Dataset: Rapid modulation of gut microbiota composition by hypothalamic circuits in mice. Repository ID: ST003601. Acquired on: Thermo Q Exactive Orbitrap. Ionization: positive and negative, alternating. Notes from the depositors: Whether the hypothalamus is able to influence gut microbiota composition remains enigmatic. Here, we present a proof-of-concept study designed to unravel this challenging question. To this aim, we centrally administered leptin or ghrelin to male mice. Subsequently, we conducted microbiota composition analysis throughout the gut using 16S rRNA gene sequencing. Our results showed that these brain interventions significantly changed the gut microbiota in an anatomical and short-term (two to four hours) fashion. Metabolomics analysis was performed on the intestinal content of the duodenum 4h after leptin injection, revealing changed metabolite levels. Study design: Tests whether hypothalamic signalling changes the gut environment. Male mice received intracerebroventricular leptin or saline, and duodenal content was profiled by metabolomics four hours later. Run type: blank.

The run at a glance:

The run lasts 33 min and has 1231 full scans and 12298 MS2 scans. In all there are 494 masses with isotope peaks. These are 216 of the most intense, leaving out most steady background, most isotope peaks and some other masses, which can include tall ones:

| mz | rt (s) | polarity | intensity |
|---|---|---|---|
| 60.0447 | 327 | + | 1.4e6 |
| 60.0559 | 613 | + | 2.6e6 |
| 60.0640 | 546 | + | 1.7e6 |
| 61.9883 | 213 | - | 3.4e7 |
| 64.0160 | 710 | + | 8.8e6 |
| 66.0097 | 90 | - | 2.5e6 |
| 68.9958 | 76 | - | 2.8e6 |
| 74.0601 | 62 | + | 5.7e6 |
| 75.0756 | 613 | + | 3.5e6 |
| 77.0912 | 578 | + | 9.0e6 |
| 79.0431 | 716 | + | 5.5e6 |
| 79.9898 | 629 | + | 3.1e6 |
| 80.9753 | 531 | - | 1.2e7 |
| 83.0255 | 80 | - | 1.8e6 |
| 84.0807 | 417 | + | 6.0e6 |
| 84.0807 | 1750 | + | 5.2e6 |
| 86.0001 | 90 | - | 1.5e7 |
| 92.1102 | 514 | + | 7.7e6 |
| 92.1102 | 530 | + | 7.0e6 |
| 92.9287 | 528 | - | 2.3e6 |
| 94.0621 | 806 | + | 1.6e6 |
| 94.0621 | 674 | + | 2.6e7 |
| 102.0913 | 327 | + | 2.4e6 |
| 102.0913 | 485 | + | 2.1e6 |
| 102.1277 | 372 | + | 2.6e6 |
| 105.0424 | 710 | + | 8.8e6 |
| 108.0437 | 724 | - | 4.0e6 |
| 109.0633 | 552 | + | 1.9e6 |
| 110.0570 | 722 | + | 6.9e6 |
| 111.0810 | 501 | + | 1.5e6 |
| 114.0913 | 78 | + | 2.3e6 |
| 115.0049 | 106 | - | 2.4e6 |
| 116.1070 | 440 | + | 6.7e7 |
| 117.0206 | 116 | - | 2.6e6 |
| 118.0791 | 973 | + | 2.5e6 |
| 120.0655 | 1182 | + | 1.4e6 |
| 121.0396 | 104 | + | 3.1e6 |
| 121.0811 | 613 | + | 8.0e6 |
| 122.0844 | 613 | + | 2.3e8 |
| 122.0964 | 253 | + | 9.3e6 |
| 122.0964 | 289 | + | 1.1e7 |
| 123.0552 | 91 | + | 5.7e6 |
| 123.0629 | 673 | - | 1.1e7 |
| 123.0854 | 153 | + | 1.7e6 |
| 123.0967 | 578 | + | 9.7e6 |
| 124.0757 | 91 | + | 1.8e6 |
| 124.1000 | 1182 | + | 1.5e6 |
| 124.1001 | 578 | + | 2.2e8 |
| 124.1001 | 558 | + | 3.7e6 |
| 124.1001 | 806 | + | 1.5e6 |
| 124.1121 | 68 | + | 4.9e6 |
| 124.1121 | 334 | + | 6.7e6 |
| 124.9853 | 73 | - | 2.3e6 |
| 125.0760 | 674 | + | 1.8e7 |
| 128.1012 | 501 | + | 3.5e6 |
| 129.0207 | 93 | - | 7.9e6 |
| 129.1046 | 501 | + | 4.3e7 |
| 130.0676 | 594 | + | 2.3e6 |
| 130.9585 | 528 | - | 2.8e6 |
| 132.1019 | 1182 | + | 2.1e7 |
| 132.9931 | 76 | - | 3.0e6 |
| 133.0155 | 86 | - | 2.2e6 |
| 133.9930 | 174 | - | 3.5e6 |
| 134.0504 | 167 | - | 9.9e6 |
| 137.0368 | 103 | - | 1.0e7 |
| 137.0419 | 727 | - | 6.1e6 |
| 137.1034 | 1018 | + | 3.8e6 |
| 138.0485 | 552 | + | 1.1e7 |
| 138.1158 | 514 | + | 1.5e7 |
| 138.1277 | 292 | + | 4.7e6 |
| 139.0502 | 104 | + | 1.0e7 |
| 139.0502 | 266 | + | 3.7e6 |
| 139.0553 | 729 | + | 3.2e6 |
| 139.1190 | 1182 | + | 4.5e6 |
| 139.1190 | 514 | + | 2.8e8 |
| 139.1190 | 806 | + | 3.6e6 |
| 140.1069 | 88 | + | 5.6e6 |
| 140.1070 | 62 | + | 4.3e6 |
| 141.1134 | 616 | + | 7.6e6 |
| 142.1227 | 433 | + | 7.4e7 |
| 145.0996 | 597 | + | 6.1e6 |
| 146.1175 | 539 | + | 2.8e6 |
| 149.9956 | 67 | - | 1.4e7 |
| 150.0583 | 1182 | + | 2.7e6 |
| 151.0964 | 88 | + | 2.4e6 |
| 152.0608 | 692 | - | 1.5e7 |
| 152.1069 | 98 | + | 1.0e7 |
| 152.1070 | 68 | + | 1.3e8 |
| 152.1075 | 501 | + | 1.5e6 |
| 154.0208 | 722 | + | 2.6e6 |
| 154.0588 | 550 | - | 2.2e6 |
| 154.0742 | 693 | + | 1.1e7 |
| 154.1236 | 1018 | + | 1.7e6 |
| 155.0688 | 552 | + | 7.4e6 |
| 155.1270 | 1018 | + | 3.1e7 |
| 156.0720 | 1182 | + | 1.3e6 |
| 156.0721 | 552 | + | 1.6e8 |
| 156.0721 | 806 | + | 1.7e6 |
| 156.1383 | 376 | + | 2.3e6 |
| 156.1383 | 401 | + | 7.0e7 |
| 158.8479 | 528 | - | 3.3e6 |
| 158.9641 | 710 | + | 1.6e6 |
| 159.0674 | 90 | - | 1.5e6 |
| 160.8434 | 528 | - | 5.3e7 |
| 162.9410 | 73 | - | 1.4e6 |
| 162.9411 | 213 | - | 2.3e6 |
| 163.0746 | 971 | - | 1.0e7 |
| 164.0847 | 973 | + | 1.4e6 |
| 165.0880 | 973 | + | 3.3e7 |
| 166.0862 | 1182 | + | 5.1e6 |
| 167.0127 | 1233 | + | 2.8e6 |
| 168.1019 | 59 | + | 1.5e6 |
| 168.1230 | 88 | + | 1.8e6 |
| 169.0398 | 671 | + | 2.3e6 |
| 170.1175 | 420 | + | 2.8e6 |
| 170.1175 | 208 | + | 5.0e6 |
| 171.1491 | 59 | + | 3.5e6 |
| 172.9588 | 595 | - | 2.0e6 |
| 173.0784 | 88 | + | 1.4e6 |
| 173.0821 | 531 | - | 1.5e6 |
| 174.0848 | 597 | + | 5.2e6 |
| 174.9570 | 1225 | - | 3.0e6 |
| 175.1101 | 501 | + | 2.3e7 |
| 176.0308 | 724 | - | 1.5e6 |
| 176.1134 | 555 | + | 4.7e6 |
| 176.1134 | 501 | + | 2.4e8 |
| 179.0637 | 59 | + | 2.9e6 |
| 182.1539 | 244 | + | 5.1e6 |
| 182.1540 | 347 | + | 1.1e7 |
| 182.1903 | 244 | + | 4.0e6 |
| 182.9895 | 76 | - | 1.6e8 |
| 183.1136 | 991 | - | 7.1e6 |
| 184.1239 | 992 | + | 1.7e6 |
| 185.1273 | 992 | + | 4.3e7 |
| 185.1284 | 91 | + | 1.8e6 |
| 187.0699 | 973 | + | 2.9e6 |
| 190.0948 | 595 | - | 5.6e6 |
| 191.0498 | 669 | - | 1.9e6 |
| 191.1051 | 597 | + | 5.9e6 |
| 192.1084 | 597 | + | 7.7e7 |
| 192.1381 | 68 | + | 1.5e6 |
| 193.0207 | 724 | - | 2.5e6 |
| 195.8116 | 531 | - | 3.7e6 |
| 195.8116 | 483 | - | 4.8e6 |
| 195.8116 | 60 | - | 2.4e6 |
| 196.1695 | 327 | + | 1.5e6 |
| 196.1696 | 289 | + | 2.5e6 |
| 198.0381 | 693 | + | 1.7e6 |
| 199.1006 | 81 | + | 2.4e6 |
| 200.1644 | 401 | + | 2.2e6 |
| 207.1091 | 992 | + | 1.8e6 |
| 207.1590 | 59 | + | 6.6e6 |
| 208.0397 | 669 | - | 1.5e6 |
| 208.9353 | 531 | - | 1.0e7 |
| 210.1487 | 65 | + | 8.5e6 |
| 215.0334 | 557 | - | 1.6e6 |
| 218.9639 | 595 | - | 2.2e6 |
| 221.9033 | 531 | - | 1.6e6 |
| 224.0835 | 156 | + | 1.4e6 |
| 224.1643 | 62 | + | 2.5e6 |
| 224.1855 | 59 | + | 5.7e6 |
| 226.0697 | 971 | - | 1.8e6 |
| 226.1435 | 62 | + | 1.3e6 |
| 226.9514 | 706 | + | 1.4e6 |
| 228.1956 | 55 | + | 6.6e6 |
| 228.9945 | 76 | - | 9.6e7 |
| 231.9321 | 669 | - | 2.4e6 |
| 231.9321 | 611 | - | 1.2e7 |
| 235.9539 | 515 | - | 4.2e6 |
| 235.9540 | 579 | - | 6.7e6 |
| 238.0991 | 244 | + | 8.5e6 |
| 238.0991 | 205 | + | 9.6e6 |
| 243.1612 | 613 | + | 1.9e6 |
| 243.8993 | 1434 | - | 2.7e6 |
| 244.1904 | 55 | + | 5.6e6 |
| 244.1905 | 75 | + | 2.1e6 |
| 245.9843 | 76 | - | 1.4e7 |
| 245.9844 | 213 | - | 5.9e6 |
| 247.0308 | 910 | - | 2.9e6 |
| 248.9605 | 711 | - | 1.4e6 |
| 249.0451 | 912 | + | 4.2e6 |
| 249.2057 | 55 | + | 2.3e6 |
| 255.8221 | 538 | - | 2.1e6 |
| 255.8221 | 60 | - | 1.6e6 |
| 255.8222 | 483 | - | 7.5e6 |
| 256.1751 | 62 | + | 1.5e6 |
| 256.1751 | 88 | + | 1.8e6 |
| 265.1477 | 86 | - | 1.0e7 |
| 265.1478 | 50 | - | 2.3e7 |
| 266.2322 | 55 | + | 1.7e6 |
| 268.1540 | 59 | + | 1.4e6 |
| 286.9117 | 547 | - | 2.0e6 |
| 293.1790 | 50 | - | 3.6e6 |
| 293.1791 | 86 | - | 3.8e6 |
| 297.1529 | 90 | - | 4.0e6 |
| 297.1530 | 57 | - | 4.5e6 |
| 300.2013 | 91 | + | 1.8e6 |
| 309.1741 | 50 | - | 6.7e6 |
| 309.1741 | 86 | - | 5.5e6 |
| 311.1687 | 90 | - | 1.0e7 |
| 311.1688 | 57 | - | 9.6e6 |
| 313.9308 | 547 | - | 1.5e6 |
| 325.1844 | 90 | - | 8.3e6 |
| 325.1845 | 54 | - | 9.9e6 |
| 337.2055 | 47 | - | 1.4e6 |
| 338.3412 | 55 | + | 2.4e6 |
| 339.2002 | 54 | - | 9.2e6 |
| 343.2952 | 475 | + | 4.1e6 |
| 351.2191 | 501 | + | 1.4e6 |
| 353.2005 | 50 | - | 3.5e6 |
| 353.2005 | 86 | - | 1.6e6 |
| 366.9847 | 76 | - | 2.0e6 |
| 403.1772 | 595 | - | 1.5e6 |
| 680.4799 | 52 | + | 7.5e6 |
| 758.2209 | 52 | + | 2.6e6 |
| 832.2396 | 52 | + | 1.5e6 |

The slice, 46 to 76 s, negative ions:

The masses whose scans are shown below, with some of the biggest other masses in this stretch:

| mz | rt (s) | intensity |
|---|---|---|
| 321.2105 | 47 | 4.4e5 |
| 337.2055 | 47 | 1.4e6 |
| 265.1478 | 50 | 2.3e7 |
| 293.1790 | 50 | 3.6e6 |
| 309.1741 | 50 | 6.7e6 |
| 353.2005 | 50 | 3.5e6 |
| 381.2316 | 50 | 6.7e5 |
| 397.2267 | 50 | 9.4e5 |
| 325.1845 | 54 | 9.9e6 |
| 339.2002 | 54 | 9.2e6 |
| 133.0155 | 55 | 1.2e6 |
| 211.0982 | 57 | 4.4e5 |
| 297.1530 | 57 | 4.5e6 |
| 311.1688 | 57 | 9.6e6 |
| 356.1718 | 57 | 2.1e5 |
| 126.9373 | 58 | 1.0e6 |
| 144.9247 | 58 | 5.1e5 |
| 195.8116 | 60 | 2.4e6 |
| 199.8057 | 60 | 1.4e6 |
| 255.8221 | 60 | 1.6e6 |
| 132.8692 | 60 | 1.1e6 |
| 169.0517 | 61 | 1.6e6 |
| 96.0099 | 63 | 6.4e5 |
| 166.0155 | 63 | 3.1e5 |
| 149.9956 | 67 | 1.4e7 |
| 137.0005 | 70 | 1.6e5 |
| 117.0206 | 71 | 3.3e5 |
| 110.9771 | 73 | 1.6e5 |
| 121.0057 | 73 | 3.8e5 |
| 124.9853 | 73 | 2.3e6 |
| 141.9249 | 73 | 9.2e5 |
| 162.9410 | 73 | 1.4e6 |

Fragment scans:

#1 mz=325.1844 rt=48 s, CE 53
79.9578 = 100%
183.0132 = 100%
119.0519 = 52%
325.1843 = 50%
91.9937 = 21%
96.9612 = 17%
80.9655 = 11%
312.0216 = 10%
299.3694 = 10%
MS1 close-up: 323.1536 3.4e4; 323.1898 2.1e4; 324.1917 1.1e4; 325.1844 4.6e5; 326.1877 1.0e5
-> C18H29O3S-; most likely C18H30O3S as [M-H]-. No structure assigned. Class: Benzene and substituted derivatives.
Chance of each structure for C18H30O3S [M-H]-:
  4-dodecan-3-ylbenzenesulfonic acid, CCCCCCCCCC(CC)c1ccc(S(=O)(=O)O)cc1, p=14%
  2-dodecan-3-ylbenzenesulfonic acid, CCCCCCCCCC(CC)c1ccccc1S(=O)(=O)O, p=5%
  4-dodecan-2-ylbenzenesulfonic acid, CCCCCCCCCCC(C)c1ccc(S(=O)(=O)O)cc1, p=5%
  not listed, p=76%
Assigned peaks:
  80.9655 = HO3S-
  183.0132 = C8H7O3S-
  325.1843 = C18H29O3S- precursor

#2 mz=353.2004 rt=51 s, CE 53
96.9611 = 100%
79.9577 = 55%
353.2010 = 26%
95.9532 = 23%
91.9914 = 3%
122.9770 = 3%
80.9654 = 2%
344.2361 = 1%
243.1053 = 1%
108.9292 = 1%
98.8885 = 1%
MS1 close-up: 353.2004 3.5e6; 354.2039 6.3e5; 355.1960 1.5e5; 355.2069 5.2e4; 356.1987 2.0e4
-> [M-H]- of C16H34O6S; a weak lead is 2-(2-dodecoxyethoxy)ethyl hydrogen sulfate, CCCCCCCCCCCCOCCOCCOS(=O)(=O)O or something close to it. Class: Organic sulfuric acids and derivatives.
Chance of each structure for C16H34O6S [M-H]-:
  2-(2-dodecoxyethoxy)ethyl hydrogen sulfate, CCCCCCCCCCCCOCCOCCOS(=O)(=O)O, p=37%
  not listed, p=63%
Assigned peaks:
  96.9611 = HO4S-
  353.2010 = C16H33O6S- precursor

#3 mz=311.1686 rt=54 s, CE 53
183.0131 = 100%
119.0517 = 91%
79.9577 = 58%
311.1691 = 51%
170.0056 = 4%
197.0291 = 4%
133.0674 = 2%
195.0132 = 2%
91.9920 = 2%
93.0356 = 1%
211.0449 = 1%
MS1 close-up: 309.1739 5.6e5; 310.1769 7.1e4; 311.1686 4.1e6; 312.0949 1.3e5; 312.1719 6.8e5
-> C17H27O3S-; most likely C17H28O3S as [M-H]-. No structure assigned. Class: Benzene and substituted derivatives.
Chance of each structure for C17H28O3S [M-H]-:
  4-undecan-3-ylbenzenesulfonic acid, CCCCCCCCC(CC)c1ccc(S(=O)(=O)O)cc1, p=10%
  C11-LAS, CCCCCCC(CCCC)c1ccc(S(=O)(=O)O)cc1, p=7%
  4-undecan-6-ylbenzenesulfonic acid, CCCCCC(CCCCC)c1ccc(S(=O)(=O)O)cc1, p=5%
  4-undecan-2-ylbenzenesulfonic acid, CCCCCCCCCC(C)c1ccc(S(=O)(=O)O)cc1, p=4%
  not listed, p=74%
Assigned peaks:
  183.0131 = C8H7O3S-
  311.1691 = C17H27O3S- precursor

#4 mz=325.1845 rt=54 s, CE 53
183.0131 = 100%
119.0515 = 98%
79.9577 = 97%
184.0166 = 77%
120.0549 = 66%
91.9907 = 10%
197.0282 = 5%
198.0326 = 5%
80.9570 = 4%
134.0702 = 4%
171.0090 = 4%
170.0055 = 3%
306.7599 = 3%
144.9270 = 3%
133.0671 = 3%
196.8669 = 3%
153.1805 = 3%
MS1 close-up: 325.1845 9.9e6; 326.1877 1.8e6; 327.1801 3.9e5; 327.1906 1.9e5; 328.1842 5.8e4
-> Best ion formula, uncertain: C18H29O3S-. A better scan would help confirm this.

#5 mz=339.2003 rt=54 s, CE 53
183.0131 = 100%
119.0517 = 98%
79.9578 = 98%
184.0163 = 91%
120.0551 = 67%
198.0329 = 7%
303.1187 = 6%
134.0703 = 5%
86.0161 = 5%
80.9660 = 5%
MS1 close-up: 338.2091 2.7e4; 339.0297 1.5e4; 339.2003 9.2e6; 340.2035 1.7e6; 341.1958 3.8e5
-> Likely calcium adduct ion: CaC13H35N2O3S-.

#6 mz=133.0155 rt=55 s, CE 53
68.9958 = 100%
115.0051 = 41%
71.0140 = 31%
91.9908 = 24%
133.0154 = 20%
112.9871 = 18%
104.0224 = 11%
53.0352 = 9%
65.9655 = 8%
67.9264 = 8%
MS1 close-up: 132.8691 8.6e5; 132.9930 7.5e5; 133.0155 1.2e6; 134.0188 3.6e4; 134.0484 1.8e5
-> Best ion formula, uncertain: C5HN4O-. A better scan would help confirm this. Much of the strong signal is not assigned to this ion. The spectrum may be mixed.

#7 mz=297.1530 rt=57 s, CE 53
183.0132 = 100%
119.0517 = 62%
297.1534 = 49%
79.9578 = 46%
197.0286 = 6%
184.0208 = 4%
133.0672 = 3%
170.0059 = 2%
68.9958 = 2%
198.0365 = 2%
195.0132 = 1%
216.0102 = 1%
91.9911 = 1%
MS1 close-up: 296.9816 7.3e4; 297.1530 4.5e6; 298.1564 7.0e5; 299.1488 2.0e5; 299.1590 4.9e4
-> [M-H]- of C16H26O3S; a weak lead is 4-decan-3-ylbenzenesulfonic acid, CCCCCCCC(CC)c1ccc(S(=O)(=O)O)cc1 or something close to it. Class: Benzene and substituted derivatives.
Chance of each structure for C16H26O3S [M-H]-:
  4-decan-3-ylbenzenesulfonic acid, CCCCCCCC(CC)c1ccc(S(=O)(=O)O)cc1, p=26%
  4-decan-5-ylbenzenesulfonic acid, CCCCCC(CCCC)c1ccc(S(=O)(=O)O)cc1, p=13%
  C10-LAS, CCCCCCC(CCC)c1ccc(S(=O)(=O)O)cc1, p=10%
  4-decan-2-ylbenzenesulfonic acid, CCCCCCCCC(C)c1ccc(S(=O)(=O)O)cc1, p=9%
  not listed, p=42%
Assigned peaks:
  183.0132 = C8H7O3S-
  197.0286 = C9H9O3S-
  297.1534 = C16H25O3S- precursor

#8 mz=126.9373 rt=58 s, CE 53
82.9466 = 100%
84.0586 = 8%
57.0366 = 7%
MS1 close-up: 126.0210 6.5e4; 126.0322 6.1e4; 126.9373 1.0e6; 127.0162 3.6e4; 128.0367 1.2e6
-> Reads as inorganic or metal-containing ion. A better scan would help confirm this.

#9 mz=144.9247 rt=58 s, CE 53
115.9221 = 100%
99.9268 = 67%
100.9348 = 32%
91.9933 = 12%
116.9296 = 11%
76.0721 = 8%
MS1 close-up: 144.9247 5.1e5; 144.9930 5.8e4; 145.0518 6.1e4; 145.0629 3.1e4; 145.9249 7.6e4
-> Reads as inorganic or metal-containing ion.

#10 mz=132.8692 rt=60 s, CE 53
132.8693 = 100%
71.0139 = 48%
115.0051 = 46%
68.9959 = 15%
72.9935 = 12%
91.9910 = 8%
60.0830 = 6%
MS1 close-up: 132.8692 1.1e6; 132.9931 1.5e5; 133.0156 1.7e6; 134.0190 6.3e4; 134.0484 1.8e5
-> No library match. No confident formula. The spectrum may be mixed.

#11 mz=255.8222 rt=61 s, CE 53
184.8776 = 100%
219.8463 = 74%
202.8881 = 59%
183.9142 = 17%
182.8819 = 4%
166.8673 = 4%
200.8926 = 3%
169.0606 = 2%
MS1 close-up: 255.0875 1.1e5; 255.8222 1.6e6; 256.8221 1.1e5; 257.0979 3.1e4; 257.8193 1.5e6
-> Reads as inorganic or metal-containing ion.

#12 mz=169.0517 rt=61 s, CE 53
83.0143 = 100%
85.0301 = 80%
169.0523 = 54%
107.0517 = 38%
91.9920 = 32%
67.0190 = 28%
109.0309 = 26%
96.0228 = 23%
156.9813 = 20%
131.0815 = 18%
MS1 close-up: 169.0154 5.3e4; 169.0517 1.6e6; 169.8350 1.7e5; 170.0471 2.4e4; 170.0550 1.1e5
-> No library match. No confident formula. Losses from the precursor: C2H4O2 to 109.0309.

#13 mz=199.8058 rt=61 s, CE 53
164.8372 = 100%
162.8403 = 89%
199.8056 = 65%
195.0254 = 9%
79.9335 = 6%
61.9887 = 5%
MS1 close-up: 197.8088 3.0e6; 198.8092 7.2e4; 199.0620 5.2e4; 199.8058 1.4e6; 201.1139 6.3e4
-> Reads as inorganic or metal-containing ion.

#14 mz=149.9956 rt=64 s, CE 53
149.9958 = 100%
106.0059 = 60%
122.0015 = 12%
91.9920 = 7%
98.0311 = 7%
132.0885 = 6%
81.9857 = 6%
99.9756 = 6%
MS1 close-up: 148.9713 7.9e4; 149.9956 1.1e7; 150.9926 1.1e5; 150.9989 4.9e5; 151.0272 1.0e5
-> Best ion formula, uncertain: C3H5NO4P-.
Assigned peaks:
  122.0015 = C2H5NO3P- loss of CO
  149.9958 = C3H5NO4P- precursor

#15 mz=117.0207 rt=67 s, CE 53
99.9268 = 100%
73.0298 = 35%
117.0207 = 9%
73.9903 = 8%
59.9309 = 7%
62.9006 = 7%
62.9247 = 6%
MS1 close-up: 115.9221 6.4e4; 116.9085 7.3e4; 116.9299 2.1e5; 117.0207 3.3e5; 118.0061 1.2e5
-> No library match. No confident formula. Losses from the precursor: CO2 to 73.0298.

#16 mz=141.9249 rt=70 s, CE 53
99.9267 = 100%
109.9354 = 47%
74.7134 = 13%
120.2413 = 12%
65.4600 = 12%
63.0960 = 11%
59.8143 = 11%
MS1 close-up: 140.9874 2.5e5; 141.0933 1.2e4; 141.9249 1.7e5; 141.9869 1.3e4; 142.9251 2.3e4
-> Reads as inorganic or metal-containing ion.

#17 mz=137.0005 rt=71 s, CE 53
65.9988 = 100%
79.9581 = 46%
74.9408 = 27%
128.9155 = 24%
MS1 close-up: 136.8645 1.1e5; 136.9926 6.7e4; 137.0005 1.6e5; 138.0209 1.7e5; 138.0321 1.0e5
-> Reads as inorganic or metal-containing ion. The spectrum may be mixed.

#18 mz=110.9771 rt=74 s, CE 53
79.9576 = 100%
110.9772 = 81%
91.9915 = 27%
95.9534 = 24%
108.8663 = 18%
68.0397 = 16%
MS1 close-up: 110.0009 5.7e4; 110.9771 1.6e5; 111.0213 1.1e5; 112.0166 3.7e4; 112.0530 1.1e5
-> Reads as inorganic or metal-containing ion.

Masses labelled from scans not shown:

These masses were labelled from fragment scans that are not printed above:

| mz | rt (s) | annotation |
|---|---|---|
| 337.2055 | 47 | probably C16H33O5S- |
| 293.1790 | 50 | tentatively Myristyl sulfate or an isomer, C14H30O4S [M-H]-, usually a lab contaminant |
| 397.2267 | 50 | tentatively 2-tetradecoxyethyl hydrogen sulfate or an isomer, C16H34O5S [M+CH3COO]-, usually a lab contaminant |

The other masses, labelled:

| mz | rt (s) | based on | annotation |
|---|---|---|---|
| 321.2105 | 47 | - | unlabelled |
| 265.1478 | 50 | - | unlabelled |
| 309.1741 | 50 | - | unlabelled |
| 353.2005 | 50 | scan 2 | tentatively 2-(2-dodecoxyethoxy)ethyl hydrogen sulfate or an isomer, C16H34O6S [M-H]-, usually a lab contaminant |
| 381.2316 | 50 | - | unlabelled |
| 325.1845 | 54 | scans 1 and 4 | probably C18H30O3S [M-H]- |
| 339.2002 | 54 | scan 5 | probably a calcium adduct ion |
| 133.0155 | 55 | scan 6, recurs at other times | tentatively C5HN4O- (the spectrum may be mixed) (perhaps background, or a peak's tail) |
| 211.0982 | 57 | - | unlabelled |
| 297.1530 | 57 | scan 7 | tentatively 4-decan-3-ylbenzenesulfonic acid or an isomer, C16H26O3S [M-H]-, usually a lab contaminant |
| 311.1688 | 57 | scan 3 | probably C17H28O3S [M-H]- |
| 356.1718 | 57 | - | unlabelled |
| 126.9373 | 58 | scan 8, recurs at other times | probably an inorganic or metal-containing ion (perhaps background, or a peak's tail) |
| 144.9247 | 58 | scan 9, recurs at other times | probably an inorganic or metal-containing ion (perhaps background, or a peak's tail) |
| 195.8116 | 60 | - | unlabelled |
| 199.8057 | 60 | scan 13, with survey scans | probably an isotope peak of 197.8087 |
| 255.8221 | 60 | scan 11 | probably an inorganic or metal-containing ion |
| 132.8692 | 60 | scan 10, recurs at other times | unlabelled (perhaps background, or a peak's tail) |
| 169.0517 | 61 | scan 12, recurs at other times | unlabelled (perhaps background, or a peak's tail) |
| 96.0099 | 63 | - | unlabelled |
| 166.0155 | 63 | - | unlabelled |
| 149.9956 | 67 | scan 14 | tentatively C3H5NO4P- |
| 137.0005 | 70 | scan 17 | probably an inorganic or metal-containing ion |
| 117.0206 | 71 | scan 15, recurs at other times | unlabelled (perhaps background, or a peak's tail) |
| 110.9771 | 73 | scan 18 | probably an inorganic or metal-containing ion |
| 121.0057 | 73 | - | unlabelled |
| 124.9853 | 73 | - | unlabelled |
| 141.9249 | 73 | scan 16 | probably an inorganic or metal-containing ion |
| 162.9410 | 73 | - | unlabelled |